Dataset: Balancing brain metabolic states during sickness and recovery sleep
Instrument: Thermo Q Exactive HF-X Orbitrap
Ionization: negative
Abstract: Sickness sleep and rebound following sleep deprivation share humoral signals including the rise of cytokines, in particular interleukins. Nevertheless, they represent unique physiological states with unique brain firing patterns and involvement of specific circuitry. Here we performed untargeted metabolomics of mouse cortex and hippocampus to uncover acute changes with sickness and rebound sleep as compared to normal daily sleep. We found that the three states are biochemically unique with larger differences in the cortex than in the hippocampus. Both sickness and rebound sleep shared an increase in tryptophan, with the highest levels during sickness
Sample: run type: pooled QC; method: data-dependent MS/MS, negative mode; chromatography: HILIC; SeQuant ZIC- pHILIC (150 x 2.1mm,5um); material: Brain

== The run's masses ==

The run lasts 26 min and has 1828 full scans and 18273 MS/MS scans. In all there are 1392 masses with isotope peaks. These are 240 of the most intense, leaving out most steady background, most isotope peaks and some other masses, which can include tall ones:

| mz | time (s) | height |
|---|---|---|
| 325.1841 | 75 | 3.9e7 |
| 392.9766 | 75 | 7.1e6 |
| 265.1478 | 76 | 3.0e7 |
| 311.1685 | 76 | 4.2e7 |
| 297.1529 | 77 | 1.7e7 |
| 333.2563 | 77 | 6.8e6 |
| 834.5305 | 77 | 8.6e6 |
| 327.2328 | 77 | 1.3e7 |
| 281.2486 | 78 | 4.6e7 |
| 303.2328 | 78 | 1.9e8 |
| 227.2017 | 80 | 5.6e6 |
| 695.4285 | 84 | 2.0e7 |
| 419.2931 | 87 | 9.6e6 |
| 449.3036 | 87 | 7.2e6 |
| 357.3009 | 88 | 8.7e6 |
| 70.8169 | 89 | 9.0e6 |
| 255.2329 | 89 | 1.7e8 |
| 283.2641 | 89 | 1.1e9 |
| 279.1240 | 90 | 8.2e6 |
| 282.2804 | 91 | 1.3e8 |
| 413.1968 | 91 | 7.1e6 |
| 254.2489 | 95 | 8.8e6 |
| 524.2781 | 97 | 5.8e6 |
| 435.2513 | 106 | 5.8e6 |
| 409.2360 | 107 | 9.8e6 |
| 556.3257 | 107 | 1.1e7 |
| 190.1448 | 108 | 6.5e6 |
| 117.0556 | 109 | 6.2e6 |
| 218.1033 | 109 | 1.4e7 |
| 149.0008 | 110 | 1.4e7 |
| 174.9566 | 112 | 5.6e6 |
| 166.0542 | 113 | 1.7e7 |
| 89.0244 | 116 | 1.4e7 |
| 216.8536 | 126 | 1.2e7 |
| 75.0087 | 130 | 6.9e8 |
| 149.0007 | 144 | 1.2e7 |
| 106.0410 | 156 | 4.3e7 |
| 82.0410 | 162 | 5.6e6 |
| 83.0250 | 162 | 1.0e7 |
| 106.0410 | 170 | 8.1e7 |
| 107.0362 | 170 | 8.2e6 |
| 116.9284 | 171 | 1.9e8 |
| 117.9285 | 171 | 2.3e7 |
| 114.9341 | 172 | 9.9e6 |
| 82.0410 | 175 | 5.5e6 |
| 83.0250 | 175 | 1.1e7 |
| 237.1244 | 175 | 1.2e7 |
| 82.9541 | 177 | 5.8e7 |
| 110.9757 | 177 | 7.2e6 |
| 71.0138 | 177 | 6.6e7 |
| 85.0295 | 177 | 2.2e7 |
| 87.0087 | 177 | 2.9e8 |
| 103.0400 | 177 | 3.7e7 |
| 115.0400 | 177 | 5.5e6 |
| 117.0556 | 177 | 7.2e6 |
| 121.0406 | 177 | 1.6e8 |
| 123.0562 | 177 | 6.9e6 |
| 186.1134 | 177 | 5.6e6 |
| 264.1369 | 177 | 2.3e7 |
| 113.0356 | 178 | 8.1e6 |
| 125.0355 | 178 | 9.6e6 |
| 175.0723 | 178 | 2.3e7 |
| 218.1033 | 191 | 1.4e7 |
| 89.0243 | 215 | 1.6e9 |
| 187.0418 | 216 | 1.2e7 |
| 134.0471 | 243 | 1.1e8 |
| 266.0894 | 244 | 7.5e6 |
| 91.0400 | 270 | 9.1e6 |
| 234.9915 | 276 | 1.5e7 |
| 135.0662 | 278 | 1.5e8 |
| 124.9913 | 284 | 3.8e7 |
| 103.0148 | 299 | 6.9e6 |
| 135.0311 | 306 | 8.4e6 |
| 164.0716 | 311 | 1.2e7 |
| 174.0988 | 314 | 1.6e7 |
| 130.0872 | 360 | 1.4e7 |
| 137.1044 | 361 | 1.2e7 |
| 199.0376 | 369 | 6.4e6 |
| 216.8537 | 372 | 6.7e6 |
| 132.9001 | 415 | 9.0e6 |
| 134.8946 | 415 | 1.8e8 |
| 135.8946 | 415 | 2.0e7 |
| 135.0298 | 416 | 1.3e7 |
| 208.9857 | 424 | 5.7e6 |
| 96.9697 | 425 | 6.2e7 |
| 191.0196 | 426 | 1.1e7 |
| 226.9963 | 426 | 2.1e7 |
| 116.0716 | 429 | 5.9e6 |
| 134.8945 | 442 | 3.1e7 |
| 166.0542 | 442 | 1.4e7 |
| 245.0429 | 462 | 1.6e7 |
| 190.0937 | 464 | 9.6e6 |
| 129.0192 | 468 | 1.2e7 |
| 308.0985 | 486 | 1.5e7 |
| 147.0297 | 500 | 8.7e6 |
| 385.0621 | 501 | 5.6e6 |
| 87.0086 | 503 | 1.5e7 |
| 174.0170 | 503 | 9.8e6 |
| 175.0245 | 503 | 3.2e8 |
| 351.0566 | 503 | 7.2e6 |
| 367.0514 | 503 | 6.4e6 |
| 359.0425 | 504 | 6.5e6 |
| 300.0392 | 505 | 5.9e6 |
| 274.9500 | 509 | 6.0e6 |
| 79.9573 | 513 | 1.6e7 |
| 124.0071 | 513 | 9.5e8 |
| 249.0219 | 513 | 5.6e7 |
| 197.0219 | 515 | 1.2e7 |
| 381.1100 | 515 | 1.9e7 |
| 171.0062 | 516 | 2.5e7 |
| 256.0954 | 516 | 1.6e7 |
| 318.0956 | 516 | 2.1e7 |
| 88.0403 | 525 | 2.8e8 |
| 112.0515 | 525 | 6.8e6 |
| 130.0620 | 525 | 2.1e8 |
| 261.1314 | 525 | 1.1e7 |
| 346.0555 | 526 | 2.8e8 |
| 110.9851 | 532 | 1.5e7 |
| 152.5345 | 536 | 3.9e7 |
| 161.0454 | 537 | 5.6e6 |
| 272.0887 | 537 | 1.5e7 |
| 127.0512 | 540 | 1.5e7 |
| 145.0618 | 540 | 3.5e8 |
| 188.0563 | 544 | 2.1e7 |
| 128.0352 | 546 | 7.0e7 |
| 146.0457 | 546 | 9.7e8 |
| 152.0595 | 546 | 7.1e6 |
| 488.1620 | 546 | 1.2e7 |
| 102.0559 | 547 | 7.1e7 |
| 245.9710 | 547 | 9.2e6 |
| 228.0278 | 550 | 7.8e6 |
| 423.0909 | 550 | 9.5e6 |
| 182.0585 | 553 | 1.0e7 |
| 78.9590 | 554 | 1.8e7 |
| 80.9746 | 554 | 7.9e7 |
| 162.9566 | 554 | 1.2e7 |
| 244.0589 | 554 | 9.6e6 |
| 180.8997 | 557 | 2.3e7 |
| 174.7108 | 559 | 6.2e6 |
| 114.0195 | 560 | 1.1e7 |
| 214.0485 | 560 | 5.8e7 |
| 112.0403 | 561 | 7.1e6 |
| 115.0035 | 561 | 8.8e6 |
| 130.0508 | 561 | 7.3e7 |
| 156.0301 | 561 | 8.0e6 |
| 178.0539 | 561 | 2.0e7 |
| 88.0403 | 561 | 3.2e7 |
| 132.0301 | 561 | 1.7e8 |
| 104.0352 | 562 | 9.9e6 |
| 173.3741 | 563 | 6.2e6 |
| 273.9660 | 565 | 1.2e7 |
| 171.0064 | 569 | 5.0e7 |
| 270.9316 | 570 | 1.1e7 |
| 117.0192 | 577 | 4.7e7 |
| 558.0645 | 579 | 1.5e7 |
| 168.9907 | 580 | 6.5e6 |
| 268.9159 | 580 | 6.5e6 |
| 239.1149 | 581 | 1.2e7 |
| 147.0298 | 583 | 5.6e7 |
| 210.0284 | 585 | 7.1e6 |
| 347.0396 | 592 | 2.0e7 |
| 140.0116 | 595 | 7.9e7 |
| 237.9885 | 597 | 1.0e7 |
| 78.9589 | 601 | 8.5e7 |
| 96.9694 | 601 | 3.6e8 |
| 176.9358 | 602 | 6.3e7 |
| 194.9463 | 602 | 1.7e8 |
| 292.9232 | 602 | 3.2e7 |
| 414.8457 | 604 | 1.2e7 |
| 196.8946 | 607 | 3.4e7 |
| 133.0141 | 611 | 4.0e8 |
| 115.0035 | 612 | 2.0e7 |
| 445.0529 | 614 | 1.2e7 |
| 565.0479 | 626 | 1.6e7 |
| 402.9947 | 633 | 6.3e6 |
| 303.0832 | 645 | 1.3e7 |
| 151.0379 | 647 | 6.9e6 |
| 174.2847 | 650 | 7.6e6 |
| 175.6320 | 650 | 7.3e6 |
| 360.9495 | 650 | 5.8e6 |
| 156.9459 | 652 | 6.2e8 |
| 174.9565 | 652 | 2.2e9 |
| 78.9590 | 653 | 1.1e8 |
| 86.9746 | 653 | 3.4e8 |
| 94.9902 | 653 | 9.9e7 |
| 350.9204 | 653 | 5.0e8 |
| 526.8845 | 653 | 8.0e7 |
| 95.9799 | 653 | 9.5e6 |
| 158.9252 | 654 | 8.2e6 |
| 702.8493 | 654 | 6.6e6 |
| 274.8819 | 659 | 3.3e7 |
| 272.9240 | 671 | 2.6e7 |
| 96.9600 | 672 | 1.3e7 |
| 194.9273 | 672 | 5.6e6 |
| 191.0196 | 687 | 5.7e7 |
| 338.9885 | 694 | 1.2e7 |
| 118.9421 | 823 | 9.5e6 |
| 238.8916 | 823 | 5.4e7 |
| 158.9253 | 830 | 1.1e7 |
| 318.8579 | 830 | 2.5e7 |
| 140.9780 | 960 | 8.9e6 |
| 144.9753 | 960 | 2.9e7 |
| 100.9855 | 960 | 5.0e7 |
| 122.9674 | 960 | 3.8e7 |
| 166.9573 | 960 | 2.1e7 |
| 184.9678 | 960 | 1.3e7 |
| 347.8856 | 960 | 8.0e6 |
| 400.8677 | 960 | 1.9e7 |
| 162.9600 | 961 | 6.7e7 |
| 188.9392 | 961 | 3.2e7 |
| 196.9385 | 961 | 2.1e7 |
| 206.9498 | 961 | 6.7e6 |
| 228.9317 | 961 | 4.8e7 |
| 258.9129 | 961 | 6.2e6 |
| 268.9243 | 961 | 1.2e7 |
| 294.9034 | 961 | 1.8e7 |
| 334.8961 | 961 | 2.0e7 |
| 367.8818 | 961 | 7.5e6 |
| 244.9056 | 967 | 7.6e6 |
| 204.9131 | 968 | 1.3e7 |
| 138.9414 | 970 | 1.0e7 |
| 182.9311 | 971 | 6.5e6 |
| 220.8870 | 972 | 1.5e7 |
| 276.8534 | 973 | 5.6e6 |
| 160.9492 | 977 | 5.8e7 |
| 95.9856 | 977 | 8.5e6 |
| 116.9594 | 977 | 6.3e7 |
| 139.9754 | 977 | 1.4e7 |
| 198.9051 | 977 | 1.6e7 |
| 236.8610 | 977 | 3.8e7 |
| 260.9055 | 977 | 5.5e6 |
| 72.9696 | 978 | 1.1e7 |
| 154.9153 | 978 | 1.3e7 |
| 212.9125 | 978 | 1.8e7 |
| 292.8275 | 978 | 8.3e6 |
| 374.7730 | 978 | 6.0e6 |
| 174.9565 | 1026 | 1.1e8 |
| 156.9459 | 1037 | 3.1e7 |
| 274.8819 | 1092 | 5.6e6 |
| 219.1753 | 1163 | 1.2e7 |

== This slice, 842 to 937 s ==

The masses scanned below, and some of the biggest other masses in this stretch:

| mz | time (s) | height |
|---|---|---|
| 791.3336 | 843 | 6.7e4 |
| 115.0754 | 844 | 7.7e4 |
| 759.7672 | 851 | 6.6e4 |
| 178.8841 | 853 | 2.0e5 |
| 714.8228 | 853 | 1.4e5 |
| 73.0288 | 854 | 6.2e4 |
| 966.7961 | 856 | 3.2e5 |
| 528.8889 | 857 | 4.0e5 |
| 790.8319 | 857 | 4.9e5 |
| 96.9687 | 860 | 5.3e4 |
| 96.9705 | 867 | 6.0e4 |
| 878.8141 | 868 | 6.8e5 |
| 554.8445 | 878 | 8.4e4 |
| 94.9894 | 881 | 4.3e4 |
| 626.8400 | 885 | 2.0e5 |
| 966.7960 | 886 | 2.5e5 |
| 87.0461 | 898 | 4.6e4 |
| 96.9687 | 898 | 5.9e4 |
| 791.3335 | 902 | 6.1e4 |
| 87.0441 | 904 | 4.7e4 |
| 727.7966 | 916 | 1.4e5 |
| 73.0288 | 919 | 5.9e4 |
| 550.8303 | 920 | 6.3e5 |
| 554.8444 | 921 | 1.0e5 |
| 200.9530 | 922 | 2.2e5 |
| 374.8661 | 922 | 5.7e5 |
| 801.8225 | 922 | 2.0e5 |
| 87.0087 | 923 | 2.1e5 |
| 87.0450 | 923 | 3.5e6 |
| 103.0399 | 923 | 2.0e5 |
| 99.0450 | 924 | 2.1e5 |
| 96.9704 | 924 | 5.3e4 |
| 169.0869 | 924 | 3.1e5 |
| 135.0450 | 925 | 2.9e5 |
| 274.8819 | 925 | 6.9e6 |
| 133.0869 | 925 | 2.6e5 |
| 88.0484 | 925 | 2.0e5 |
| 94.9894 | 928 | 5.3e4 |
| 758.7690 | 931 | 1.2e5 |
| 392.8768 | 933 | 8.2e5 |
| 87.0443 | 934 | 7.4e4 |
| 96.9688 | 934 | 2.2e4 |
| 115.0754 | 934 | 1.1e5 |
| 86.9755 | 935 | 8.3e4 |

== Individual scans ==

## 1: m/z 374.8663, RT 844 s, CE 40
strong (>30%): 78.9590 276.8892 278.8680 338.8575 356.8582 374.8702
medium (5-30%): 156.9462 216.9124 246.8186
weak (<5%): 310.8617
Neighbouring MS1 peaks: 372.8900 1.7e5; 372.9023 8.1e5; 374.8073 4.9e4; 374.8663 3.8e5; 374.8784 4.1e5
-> Likely inorganic or metal-containing ion. The spectrum may be mixed.

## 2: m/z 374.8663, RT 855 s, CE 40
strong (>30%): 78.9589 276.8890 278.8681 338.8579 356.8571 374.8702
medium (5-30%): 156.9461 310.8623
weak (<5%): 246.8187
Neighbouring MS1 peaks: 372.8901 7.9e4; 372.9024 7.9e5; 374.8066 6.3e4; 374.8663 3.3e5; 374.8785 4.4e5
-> Likely inorganic or metal-containing ion. The spectrum may be mixed.

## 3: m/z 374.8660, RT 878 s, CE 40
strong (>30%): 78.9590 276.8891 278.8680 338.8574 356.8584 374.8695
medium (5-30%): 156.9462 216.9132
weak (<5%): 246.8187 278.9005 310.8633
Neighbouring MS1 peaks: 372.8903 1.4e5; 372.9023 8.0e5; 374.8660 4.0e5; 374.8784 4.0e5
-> Likely inorganic or metal-containing ion.

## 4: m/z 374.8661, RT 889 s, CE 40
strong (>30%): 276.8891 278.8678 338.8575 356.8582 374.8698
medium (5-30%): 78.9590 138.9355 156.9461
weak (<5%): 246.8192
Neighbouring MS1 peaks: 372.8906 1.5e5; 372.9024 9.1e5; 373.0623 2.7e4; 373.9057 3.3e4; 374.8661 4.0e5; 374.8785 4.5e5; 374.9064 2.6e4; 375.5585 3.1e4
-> Likely inorganic or metal-containing ion. The spectrum may be mixed.

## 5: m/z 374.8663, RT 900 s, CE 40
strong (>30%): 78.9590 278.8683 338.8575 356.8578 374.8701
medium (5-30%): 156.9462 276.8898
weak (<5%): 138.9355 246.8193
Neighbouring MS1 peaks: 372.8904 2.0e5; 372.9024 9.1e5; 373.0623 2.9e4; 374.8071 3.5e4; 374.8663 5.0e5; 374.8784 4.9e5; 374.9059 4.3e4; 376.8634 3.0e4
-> Likely inorganic or metal-containing ion. The spectrum may be mixed.

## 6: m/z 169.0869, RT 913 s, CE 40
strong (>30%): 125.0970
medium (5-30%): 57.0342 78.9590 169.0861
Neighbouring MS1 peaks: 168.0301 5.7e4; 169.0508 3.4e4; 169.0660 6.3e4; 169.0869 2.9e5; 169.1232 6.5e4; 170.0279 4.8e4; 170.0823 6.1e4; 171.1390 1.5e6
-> Likely formula C9H14O3 ([M-H]-, ion C9H13O3-).
Fragment ions:
- m/z 57.0342 C3H5O-
- m/z 125.0970 C8H13O- (loss of CO2)
- m/z 169.0861 C9H13O3- (precursor)

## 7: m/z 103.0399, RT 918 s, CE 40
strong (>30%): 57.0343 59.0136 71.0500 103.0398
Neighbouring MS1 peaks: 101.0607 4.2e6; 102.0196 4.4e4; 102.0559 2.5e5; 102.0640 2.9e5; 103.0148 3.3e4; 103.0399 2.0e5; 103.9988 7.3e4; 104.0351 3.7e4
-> Composition C4H7O3-; not identified further.
Fragment ions:
- m/z 57.0343 C3H5O- (loss of CH2O2)
- m/z 59.0136 C2H3O2- (loss of C2H4O)
- m/z 103.0398 C4H7O3- (precursor)

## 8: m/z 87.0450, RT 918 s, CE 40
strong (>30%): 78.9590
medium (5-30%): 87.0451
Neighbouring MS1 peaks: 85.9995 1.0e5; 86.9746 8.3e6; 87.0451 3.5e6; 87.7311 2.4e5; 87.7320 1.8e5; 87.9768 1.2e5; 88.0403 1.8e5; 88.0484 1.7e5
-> Best ion formula, uncertain: C4H7O2-. Much of the strong signal is not assigned to this ion. The spectrum may be mixed.

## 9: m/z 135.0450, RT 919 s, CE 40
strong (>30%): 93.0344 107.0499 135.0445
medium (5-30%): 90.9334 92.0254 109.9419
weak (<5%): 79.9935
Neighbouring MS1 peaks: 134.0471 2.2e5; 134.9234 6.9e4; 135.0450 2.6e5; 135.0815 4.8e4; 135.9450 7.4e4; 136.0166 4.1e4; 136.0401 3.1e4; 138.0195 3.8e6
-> Likely formula C8H8O2 ([M-H]-, ion C8H7O2-). Likely class: Benzene and substituted derivatives.
Fragment ions:
- m/z 93.0344 C6H5O- (loss of C2H2O)
- m/z 107.0499 C7H7O- (loss of CO)
- m/z 135.0445 C8H7O2- (precursor)
Candidates for C8H8O2 [M-H]-, with the chance of each:
- Phenylacetic acid, O=C(O)Cc1ccccc1 0.14
- 2-Hydroxyacetophenone, O=C(CO)c1ccccc1 0.14
- 2'-Hydroxyacetophenone, CC(=O)c1ccccc1O 0.06
- 3-Hydroxyacetophenone, CC(=O)c1cccc(O)c1 0.04
- Methyl benzoate, COC(=O)c1ccccc1 0.03
- something else 0.59

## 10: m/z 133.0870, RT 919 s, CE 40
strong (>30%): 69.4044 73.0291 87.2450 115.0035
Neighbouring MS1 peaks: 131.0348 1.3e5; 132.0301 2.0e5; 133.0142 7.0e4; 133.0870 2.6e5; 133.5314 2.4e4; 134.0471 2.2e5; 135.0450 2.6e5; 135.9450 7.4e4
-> Composition C6H13O3-; not identified further. This scan alone may not settle the call.

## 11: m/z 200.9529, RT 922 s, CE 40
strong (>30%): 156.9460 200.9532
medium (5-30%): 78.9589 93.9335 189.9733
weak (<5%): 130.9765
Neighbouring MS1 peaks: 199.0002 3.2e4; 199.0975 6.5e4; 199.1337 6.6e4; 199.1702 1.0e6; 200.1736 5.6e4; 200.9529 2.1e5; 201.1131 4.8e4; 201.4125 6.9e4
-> Likely inorganic or metal-containing ion.

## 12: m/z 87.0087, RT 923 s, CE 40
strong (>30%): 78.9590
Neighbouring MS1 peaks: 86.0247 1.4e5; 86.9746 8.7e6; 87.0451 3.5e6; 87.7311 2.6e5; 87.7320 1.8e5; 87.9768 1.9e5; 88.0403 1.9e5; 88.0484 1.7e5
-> Best ion formula, uncertain: C3H3O3-. Much of the strong signal is not assigned to this ion. The spectrum may be mixed.

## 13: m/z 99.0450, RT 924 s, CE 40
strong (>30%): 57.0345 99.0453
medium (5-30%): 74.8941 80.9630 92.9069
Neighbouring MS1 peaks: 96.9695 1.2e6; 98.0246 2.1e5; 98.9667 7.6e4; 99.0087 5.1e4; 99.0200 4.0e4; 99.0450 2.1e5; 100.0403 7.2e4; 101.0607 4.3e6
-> Likely formula C5H8O2 ([M-H]-, ion C5H7O2-).
Fragment ions:
- m/z 57.0345 C3H5O- (loss of C2H2O)
- m/z 99.0453 C5H7O2- (precursor)
Candidates for C5H8O2 [M-H]-, with the chance of each:
- 4-hydroxy-3-penten-2-one, CC(=O)C=C(C)O 0.15
- Acetylacetone, CC(=O)CC(C)=O 0.08
- CCC(=O)C(C)=O 0.03
- something else 0.74

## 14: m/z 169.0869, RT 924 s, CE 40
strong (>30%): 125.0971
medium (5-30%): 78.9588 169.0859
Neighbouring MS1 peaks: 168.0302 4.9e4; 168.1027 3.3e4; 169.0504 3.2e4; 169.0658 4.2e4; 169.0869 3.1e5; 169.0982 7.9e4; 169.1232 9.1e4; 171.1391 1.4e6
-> Likely formula C9H14O3 ([M-H]-, ion C9H13O3-).
Fragment ions:
- m/z 125.0971 C8H13O- (loss of CO2)
- m/z 169.0859 C9H13O3- (precursor)

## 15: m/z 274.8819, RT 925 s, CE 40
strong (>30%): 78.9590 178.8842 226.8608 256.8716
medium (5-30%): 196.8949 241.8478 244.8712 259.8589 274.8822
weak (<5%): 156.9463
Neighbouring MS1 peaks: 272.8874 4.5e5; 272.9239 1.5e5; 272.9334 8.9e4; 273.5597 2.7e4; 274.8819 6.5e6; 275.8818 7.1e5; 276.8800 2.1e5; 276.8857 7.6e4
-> Likely inorganic or metal-containing ion.

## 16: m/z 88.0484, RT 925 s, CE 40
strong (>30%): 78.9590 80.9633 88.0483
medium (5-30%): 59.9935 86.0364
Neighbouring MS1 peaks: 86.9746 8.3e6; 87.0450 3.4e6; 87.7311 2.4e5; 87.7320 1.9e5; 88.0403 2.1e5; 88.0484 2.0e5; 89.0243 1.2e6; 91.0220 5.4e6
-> Best ion formula, uncertain: C4H7O2-. What was isolated is the M+1 isotope of that ion. The spectrum may be mixed.

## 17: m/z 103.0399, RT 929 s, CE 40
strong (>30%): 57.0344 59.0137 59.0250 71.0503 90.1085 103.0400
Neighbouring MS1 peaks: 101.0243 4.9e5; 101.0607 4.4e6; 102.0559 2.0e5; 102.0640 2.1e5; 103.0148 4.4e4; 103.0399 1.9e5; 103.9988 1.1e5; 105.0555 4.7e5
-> Composition C4H7O3-; not identified further.
Fragment ions:
- m/z 57.0344 C3H5O- (loss of CH2O2)
- m/z 59.0137 C2H3O2- (loss of C2H4O)
- m/z 103.0400 C4H7O3- (precursor)

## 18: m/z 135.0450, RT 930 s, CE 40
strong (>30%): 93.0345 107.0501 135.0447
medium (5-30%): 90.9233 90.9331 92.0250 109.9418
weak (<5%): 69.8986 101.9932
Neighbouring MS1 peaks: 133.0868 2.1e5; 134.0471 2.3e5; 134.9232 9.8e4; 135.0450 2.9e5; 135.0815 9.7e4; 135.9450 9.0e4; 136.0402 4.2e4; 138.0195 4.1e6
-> Likely formula C8H8O2 ([M-H]-, ion C8H7O2-). Likely class: Benzene and substituted derivatives.
Fragment ions:
- m/z 93.0345 C6H5O- (loss of C2H2O)
- m/z 107.0501 C7H7O- (loss of CO)
- m/z 135.0447 C8H7O2- (precursor)
Candidates for C8H8O2 [M-H]-, with the chance of each:
- Phenylacetic acid, O=C(O)Cc1ccccc1 0.14
- 2-Hydroxyacetophenone, O=C(CO)c1ccccc1 0.14
- 2'-Hydroxyacetophenone, CC(=O)c1ccccc1O 0.06
- 3-Hydroxyacetophenone, CC(=O)c1cccc(O)c1 0.04
- Methyl benzoate, COC(=O)c1ccccc1 0.03
- something else 0.59

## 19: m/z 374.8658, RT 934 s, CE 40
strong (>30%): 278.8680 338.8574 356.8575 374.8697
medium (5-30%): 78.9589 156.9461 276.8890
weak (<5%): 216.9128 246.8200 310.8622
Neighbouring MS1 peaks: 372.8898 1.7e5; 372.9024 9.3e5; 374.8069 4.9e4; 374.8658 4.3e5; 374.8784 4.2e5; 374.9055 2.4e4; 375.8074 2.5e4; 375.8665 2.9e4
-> Likely inorganic or metal-containing ion. The spectrum may be mixed.

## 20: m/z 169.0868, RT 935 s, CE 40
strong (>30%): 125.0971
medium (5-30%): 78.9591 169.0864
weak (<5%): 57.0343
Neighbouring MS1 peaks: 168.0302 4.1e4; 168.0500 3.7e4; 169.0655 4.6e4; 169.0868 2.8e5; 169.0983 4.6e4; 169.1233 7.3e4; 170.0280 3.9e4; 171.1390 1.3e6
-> Likely formula C9H14O3 ([M-H]-, ion C9H13O3-).
Fragment ions:
- m/z 57.0343 C3H5O-
- m/z 125.0971 C8H13O- (loss of CO2)
- m/z 169.0864 C9H13O3- (precursor)

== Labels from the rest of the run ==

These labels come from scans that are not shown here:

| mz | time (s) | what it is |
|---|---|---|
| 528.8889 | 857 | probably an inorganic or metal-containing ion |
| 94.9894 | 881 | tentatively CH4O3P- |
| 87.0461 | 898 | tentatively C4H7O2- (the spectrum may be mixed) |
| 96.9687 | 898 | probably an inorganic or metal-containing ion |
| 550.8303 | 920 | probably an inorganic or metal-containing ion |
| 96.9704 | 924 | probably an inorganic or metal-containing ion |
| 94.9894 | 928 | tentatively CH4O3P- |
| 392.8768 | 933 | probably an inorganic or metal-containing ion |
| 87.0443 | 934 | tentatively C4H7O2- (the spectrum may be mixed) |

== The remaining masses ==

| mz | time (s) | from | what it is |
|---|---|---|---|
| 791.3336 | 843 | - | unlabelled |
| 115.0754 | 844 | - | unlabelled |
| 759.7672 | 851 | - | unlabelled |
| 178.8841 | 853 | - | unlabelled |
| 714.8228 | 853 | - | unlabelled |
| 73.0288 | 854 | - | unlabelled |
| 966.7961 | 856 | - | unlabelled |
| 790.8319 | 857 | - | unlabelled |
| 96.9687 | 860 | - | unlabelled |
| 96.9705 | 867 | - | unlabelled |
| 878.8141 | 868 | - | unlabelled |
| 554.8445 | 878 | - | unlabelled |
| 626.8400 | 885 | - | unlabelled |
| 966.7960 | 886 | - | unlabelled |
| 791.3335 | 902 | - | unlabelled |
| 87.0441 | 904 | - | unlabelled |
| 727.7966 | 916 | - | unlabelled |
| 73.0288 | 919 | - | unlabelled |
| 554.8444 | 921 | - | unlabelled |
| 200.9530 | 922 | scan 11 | probably an inorganic or metal-containing ion |
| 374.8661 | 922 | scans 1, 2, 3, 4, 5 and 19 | probably an inorganic or metal-containing ion |
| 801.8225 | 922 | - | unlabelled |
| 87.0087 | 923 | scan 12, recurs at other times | tentatively C3H3O3- (the spectrum may be mixed) (perhaps background, or a peak's tail) |
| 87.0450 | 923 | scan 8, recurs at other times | tentatively C4H7O2- (the spectrum may be mixed) (perhaps background, or a peak's tail) |
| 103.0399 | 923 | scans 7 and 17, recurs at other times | C4H7O3- (perhaps background, or a peak's tail) |
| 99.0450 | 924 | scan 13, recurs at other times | probably C5H8O2 [M-H]- (perhaps background, or a peak's tail) |
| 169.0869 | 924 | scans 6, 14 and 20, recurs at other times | probably C9H14O3 [M-H]- (perhaps background, or a peak's tail) |
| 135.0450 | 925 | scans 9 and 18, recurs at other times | probably C8H8O2 [M-H]- (perhaps background, or a peak's tail) |
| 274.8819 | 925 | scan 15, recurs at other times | probably an inorganic or metal-containing ion (perhaps background, or a peak's tail) |
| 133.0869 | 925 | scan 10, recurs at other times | probably C6H13O3- (perhaps background, or a peak's tail) |
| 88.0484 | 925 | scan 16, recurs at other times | perhaps an isotope peak of C4H7O2- (perhaps background, or a peak's tail) |
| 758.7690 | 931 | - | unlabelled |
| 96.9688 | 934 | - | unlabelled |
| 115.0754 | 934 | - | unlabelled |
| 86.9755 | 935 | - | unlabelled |